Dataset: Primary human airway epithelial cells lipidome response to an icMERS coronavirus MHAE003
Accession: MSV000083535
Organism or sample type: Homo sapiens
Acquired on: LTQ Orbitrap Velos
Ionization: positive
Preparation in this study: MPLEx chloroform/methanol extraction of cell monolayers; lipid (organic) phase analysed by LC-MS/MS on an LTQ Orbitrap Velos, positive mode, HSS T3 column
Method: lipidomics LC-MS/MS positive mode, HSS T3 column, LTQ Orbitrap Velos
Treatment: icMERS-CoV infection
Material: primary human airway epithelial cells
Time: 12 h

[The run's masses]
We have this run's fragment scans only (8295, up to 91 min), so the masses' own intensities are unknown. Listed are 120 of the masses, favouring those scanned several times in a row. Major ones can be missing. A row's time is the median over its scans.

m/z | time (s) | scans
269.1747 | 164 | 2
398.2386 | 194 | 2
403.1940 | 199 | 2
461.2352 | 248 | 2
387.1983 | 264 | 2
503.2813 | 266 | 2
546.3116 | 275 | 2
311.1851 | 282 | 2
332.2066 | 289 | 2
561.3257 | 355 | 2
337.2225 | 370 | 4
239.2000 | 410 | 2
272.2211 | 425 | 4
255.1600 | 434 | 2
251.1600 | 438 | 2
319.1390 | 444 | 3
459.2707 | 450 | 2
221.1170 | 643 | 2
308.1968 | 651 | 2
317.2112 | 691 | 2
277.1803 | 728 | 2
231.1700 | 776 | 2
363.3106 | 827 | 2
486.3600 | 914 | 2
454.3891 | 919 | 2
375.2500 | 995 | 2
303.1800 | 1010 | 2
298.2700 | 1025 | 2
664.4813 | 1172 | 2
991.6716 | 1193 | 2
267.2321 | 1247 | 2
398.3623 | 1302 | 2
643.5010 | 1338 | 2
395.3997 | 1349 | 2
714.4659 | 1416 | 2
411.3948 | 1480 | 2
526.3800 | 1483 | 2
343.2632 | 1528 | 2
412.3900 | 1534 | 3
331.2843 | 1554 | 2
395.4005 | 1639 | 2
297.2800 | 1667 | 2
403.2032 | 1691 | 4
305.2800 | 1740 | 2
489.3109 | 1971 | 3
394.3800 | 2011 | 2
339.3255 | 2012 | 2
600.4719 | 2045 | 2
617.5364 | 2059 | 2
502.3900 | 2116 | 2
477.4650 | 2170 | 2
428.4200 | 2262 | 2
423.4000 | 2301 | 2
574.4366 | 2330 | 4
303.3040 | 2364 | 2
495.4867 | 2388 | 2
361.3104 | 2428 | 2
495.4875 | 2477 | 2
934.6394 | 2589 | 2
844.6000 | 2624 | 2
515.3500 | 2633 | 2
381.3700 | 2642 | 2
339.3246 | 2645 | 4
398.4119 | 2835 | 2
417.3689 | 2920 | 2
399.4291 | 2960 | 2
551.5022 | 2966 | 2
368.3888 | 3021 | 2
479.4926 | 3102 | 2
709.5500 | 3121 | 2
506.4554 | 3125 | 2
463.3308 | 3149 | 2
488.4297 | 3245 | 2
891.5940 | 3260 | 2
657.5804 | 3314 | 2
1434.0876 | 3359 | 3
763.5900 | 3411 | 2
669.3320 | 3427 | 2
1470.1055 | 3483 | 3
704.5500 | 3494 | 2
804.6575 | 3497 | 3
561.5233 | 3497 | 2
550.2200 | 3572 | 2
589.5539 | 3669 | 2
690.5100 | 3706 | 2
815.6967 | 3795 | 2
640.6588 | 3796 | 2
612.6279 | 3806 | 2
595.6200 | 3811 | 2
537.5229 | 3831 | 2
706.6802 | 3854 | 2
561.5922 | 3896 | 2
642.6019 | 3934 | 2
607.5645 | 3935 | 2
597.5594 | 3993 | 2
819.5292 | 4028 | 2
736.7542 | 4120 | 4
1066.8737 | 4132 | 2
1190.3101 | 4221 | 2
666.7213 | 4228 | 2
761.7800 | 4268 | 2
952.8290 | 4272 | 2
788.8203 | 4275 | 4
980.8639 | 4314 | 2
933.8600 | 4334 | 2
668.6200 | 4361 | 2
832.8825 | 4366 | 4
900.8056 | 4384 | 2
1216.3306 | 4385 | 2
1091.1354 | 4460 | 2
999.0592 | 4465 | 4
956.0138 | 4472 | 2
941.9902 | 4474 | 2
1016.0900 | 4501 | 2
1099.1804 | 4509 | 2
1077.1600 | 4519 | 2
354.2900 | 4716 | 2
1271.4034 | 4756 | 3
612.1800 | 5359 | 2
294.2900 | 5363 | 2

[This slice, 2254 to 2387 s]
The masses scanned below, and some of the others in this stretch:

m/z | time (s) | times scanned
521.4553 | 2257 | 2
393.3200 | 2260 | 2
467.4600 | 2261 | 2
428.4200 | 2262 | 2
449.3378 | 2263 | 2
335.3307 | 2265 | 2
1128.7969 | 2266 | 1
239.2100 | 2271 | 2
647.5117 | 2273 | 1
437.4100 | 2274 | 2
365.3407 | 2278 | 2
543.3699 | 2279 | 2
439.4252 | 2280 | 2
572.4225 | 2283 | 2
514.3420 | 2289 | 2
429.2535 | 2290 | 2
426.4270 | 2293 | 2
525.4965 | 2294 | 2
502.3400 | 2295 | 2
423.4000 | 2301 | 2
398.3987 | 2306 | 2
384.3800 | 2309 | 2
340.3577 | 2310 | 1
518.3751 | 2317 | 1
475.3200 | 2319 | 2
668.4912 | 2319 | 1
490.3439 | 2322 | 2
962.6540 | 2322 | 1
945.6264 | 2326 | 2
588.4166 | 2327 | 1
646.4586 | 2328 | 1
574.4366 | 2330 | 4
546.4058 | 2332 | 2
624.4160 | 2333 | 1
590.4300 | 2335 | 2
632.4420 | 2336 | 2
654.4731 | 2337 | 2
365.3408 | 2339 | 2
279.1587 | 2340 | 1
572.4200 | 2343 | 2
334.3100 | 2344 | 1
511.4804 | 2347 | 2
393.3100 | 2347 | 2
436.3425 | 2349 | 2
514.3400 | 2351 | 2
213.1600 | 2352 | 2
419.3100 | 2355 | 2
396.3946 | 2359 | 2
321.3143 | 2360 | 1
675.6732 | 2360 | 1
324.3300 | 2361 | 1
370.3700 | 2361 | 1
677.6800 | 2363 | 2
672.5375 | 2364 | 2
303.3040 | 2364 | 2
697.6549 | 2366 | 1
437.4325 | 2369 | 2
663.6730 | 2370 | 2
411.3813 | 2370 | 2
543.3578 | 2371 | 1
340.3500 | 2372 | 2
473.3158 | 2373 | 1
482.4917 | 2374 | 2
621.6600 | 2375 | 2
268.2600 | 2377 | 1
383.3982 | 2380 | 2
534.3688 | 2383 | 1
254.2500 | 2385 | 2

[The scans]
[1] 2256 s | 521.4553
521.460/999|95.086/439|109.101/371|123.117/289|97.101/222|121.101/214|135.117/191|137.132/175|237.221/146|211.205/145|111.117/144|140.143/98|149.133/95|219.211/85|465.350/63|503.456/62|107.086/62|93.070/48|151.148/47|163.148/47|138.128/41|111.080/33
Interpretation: C33H61O4+; most likely C33H62O5 as [M+H-H2O]+. No structure assigned.
Peak formulas, by exact mass:
521.460 = C33H61O4+ precursor
237.221 = C16H29O+
219.211 = C16H27+
211.205 = C14H27O+
163.148 = C12H19+
151.148 = C11H19+
149.133 = C11H17+
137.132 = C10H17+
135.117 = C10H15+
123.117 = C9H15+
121.101 = C9H13+
111.117 = C8H15+
111.080 = C7H11O+
109.101 = C8H13+
107.086 = C8H11+
97.101 = C7H13+
95.086 = C7H11+
93.070 = C7H9+

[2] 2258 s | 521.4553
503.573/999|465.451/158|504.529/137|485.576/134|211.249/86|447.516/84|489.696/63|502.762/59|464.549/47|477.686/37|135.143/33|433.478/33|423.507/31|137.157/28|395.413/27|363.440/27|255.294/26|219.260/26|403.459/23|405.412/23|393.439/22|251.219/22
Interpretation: Ion formula C33H61O4+; adduct and structure open. A better scan would help confirm this. Much of the strong signal is not assigned to this ion.

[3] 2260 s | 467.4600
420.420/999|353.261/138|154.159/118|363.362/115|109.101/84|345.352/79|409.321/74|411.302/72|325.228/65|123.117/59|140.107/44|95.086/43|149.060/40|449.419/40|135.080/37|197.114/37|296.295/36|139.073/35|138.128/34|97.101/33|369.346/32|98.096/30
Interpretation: Small ions: 154.159 C10H20N+, 123.117 C9H15+, 109.101 C8H13+. No formula scored well. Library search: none.

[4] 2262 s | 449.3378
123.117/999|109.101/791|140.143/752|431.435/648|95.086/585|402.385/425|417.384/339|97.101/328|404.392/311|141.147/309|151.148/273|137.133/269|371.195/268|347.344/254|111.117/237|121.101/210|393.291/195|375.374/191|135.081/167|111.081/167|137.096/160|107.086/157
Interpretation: Small ions: 151.148 C11H19+, 140.143 C9H18N+, 137.133 C10H17+, 123.117 C9H15+, 121.101 C9H13+, 111.117 C8H15+, 109.101 C8H13+, 107.086 C8H11+, 97.101 C7H13+, 95.086 C7H11+. Tentative formulas, best first: C26H45N2O4+, score 0.10. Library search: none.

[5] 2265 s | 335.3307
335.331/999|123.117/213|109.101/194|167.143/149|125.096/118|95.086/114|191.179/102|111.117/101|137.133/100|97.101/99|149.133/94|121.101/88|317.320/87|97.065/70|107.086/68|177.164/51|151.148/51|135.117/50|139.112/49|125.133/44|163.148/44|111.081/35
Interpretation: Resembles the [M+H-H2O]+ spectrum of Lactobacillic acid (CCCCCCC1CC1CCCCCCCCCC(=O)O, m/z 279.2682); the precursor differs by +C4H8. Ion formula C23H43O+. The formula is firmer than the structure.
Peak formulas, by exact mass:
335.331 = C23H43O+ precursor
317.320 = C23H41+ (loss of H2O)
191.179 = C14H23+
177.164 = C13H21+
167.143 = C11H19O+
163.148 = C12H19+
151.148 = C11H19+
149.133 = C11H17+
139.112 = C9H15O+
137.133 = C10H17+
135.117 = C10H15+
125.133 = C9H17+
125.096 = C8H13O+
123.117 = C9H15+
121.101 = C9H13+
111.117 = C8H15+
111.081 = C7H11O+
109.101 = C8H13+
107.086 = C8H11+
97.101 = C7H13+
97.065 = C6H9O+
95.086 = C7H11+

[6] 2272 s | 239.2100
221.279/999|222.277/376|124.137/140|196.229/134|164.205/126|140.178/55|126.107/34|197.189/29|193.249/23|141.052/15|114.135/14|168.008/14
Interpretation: Ion formula C14H27N2O+; adduct and structure open. A better scan would help confirm this. Much of the strong signal is not assigned to this ion.

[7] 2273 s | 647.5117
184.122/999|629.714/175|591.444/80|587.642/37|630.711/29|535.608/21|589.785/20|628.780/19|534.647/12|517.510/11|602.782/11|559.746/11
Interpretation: Reads as inorganic or metal-containing ion.

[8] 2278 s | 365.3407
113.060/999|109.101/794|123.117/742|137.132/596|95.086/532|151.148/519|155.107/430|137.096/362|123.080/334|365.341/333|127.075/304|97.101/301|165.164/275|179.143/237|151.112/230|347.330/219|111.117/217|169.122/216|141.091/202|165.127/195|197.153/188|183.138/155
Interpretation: Ion formula C24H45O2+; adduct and structure open.
Peak formulas, by exact mass:
365.341 = C24H45O2+ precursor
347.330 = C24H43O+ (loss of H2O)
197.153 = C12H21O2+
183.138 = C11H19O2+
179.143 = C12H19O+
169.122 = C10H17O2+
165.164 = C12H21+
165.127 = C11H17O+
155.107 = C9H15O2+
151.148 = C11H19+
151.112 = C10H15O+
141.091 = C8H13O2+
137.132 = C10H17+
137.096 = C9H13O+
127.075 = C7H11O2+
123.117 = C9H15+
123.080 = C8H11O+
113.060 = C6H9O2+
111.117 = C8H15+
109.101 = C8H13+
97.101 = C7H13+
95.086 = C7H11+

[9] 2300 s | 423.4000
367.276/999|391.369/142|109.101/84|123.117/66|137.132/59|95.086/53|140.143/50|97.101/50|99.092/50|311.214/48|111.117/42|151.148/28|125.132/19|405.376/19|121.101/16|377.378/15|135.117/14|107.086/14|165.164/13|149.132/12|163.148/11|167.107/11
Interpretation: Small ions: 140.143 C9H18N+, 137.132 C10H17+, 123.117 C9H15+, 109.101 C8H13+, 97.101 C7H13+, 95.086 C7H11+. No formula scored well. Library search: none.

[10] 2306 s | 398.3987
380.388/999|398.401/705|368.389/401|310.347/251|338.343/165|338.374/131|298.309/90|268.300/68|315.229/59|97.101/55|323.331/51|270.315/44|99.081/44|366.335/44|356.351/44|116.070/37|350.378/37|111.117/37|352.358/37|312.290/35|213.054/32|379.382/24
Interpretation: C25H52NO2+; most likely C25H51NO2 as [M+H]+. No structure assigned.
Peak formulas, by exact mass:
398.401 = C25H52NO2+ precursor
380.388 = C25H50NO+ (loss of H2O)
368.389 = C24H50NO+ (loss of CH2O)
356.351 = C22H46NO2+ (loss of C3H6)
338.343 = C22H44NO+ (loss of C3H8O)
323.331 = C22H43O+ (loss of C3H9NO)
310.347 = C21H44N+ (loss of C4H8O2)
298.309 = C19H40NO+
270.315 = C18H40N+
268.300 = C18H38N+
99.081 = C6H11O+
97.101 = C7H13+

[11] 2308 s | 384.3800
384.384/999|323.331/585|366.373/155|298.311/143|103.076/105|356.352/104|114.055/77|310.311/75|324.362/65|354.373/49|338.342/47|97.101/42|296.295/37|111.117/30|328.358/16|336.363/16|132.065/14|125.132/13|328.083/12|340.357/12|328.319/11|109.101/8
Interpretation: C24H50NO2+; most likely C24H49NO2 as [M+H]+. No structure assigned.
Ranked candidates for C24H49NO2 [M+H]+:
NAE 22:0, CCCCCCCCCCCCCCCCCCCCCC(=O)NCCO: 29%
not listed: 71%
Peak formulas, by exact mass:
384.384 = C24H50NO2+ precursor
366.373 = C24H48NO+ (loss of H2O)
356.352 = C22H46NO2+ (loss of C2H4)
354.373 = C23H48NO+ (loss of CH2O)
338.342 = C22H44NO+ (loss of C2H6O)
324.362 = C22H46N+ (loss of C2H4O2)
323.331 = C22H43O+ (loss of C2H7NO)
310.311 = C20H40NO+ (loss of C4H10O)
298.311 = C19H40NO+ (loss of C5H10O)
296.295 = C19H38NO+ (loss of C5H12O)
111.117 = C8H15+
103.076 = C5H11O2+
97.101 = C7H13+

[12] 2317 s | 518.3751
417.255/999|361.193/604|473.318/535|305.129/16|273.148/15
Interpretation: Neutral losses: C2H7N to 473.318. Tentative formulas, best first: C31H53NO3P+, score 0.13. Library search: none.

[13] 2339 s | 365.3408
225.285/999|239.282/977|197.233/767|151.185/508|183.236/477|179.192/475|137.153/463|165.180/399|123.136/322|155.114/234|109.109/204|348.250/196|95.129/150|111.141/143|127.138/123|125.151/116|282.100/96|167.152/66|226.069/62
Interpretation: Ion formula C24H45O2+; adduct and structure open. A better scan would help confirm this. Much of the strong signal is not assigned to this ion.

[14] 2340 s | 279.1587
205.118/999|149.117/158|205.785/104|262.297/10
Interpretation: Tentative composition C16H23O4+. Much of the strong signal is not assigned to this ion.

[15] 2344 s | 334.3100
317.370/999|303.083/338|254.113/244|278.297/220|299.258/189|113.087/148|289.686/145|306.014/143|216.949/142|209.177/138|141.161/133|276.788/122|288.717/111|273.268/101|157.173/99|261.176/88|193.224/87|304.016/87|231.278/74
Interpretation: Tentative composition C22H40NO+. A better scan would help confirm this. Much of the strong signal is not assigned to this ion.

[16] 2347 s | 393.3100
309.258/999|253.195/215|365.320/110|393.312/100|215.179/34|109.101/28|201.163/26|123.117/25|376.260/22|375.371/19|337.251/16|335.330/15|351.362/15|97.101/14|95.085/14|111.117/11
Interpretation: Tentative formulas, best first: C23H41N2O3+, score 0.27. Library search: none.

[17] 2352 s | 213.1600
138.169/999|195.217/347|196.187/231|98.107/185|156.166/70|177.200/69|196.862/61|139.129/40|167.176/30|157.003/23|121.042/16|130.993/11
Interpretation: Ion formula C11H21N2O2+; adduct and structure open. A better scan would help confirm this. Much of the strong signal is not assigned to this ion.

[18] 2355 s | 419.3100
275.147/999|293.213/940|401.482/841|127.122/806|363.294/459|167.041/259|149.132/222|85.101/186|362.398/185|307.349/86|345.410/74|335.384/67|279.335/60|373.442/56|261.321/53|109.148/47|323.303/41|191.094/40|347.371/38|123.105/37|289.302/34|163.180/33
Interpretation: Tentative composition C18H35N12+. A better scan would help confirm this.

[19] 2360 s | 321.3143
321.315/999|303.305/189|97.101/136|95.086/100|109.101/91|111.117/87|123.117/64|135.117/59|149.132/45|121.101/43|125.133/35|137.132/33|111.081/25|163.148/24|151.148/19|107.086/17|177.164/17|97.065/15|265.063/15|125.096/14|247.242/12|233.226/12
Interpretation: Level 3: related to the [M+H-H2O]+ ion of Lactobacillic acid, CCCCCCC1CC1CCCCCCCCCC(=O)O, with +C3H6 (+42.0470 Da). Ion formula C22H41O+.
Peak formulas, by exact mass:
321.315 = C22H41O+ precursor
303.305 = C22H39+ (loss of H2O)
247.242 = C18H31+ (loss of C4H10O)
233.226 = C17H29+ (loss of C5H12O)
177.164 = C13H21+
163.148 = C12H19+
151.148 = C11H19+
149.132 = C11H17+
137.132 = C10H17+
135.117 = C10H15+
125.133 = C9H17+
125.096 = C8H13O+
123.117 = C9H15+
121.101 = C9H13+
111.117 = C8H15+
111.081 = C7H11O+
109.101 = C8H13+
107.086 = C8H11+
97.101 = C7H13+
97.065 = C6H9O+
95.086 = C7H11+

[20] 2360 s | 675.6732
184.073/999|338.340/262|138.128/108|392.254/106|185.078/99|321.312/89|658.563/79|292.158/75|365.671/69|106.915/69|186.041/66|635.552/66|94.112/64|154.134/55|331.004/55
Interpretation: Small ions: 154.134 C8H16N3+, 138.128 C9H16N+. No formula scored well. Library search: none.

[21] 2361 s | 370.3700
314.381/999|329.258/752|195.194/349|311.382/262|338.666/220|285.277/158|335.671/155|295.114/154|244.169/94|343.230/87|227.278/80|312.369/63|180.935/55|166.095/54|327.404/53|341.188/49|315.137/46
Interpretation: Tentative composition C23H48NO2+. A better scan would help confirm this. Much of the strong signal is not assigned to this ion.

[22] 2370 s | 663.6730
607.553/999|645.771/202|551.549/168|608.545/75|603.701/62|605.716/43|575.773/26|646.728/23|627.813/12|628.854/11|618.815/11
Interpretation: Reads as inorganic or metal-containing ion.

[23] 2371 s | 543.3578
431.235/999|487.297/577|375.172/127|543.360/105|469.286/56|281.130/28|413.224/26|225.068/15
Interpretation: C33H52O4P+; most likely C33H51O4P as [M+H]+. No structure assigned.
Ranked candidates for C33H51O4P [M+H]+:
CCC(C)OP1(=O)Oc2c(cc(C(C)(C)C)cc2C(C)(C)C)Cc2cc(C(C)(C)C)cc(C(C)(C)C)c2O1: 14%
not listed: 86%
Peak formulas, by exact mass:
543.360 = C33H52O4P+ precursor
487.297 = C29H44O4P+ (loss of C4H8)
469.286 = C29H42O3P+ (loss of C4H10O)
431.235 = C25H36O4P+
375.172 = C21H28O4P+

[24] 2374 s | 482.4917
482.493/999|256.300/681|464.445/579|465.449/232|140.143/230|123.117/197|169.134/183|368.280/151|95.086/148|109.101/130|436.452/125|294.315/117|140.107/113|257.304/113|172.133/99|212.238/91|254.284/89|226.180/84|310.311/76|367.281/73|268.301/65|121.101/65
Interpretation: Neutral losses: C2H6O to 436.452. Small ions: 140.143 C9H18N+, 123.117 C9H15+, 121.101 C9H13+, 109.101 C8H13+, 95.086 C7H11+. No formula scored well. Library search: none.

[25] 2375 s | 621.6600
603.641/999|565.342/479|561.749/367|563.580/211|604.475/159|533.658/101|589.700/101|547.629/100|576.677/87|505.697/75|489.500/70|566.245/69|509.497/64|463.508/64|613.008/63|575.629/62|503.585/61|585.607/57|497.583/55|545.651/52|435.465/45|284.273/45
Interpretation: Reads as inorganic or metal-containing ion.

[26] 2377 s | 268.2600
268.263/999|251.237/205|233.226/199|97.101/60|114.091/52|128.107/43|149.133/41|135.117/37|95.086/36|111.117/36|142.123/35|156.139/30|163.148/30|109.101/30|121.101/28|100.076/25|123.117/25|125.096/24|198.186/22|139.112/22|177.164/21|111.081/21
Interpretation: No formula scored well. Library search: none.

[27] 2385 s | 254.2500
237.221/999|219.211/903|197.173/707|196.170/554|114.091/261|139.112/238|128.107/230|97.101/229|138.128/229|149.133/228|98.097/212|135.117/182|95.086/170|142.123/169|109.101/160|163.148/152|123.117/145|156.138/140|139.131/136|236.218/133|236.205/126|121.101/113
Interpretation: Small ions: 109.101 C8H13+. No formula scored well. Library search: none.

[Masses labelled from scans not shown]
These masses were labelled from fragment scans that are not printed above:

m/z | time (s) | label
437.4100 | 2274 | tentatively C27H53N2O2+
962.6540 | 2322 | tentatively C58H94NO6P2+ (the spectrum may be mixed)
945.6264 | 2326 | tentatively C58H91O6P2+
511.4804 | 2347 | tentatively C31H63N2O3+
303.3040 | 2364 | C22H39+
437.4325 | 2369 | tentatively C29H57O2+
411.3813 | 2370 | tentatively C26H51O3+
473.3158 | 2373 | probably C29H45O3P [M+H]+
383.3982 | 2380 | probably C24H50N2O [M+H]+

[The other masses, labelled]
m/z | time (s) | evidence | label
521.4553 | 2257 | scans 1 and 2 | probably C33H62O5 [M+H-H2O]+
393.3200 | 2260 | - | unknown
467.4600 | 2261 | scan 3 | unknown
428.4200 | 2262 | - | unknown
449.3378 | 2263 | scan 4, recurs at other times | unknown (perhaps background, or a peak's tail)
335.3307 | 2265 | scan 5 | C23H43O+
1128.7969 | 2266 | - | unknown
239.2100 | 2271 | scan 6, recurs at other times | probably C14H27N2O+ (the spectrum may be mixed) (perhaps background, or a peak's tail)
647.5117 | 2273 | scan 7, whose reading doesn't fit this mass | unknown
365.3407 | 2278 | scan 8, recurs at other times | C24H45O2+ (perhaps background, or a peak's tail)
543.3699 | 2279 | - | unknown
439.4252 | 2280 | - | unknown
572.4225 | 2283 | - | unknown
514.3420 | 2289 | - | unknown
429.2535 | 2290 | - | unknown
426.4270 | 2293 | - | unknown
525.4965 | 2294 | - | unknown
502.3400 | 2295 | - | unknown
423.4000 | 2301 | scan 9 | unknown
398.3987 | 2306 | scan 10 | probably C25H51NO2 [M+H]+
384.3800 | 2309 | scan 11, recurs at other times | probably C24H49NO2 [M+H]+ (perhaps background, or a peak's tail)
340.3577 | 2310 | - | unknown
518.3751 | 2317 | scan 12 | unknown
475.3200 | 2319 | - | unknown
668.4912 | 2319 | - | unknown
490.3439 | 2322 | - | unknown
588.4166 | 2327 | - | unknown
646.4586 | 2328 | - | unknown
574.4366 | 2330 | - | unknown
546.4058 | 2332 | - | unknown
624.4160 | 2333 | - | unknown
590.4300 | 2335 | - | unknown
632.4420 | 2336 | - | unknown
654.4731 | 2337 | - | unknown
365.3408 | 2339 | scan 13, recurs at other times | probably C24H45O2+ (the spectrum may be mixed) (perhaps background, or a peak's tail)
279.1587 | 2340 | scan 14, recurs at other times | tentatively C16H23O4+ (the spectrum may be mixed) (perhaps background, or a peak's tail)
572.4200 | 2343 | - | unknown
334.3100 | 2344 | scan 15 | tentatively C22H40NO+ (the spectrum may be mixed)
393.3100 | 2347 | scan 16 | unknown
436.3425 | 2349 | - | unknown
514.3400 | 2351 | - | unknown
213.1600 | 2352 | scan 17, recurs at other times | probably C11H21N2O2+ (the spectrum may be mixed) (perhaps background, or a peak's tail)
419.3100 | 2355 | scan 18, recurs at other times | tentatively C18H35N12+ (perhaps background, or a peak's tail)
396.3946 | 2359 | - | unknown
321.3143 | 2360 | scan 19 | C22H41O+
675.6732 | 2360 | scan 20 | unknown
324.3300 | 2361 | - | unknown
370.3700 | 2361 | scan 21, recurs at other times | tentatively C23H48NO2+ (the spectrum may be mixed) (perhaps background, or a peak's tail)
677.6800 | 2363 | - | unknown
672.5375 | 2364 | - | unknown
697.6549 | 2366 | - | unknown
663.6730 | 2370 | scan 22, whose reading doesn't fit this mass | unknown
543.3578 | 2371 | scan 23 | probably C33H51O4P [M+H]+
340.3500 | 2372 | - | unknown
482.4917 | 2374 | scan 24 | unknown
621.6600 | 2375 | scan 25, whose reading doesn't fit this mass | unknown
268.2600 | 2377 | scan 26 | unknown
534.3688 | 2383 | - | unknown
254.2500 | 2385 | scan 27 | unknown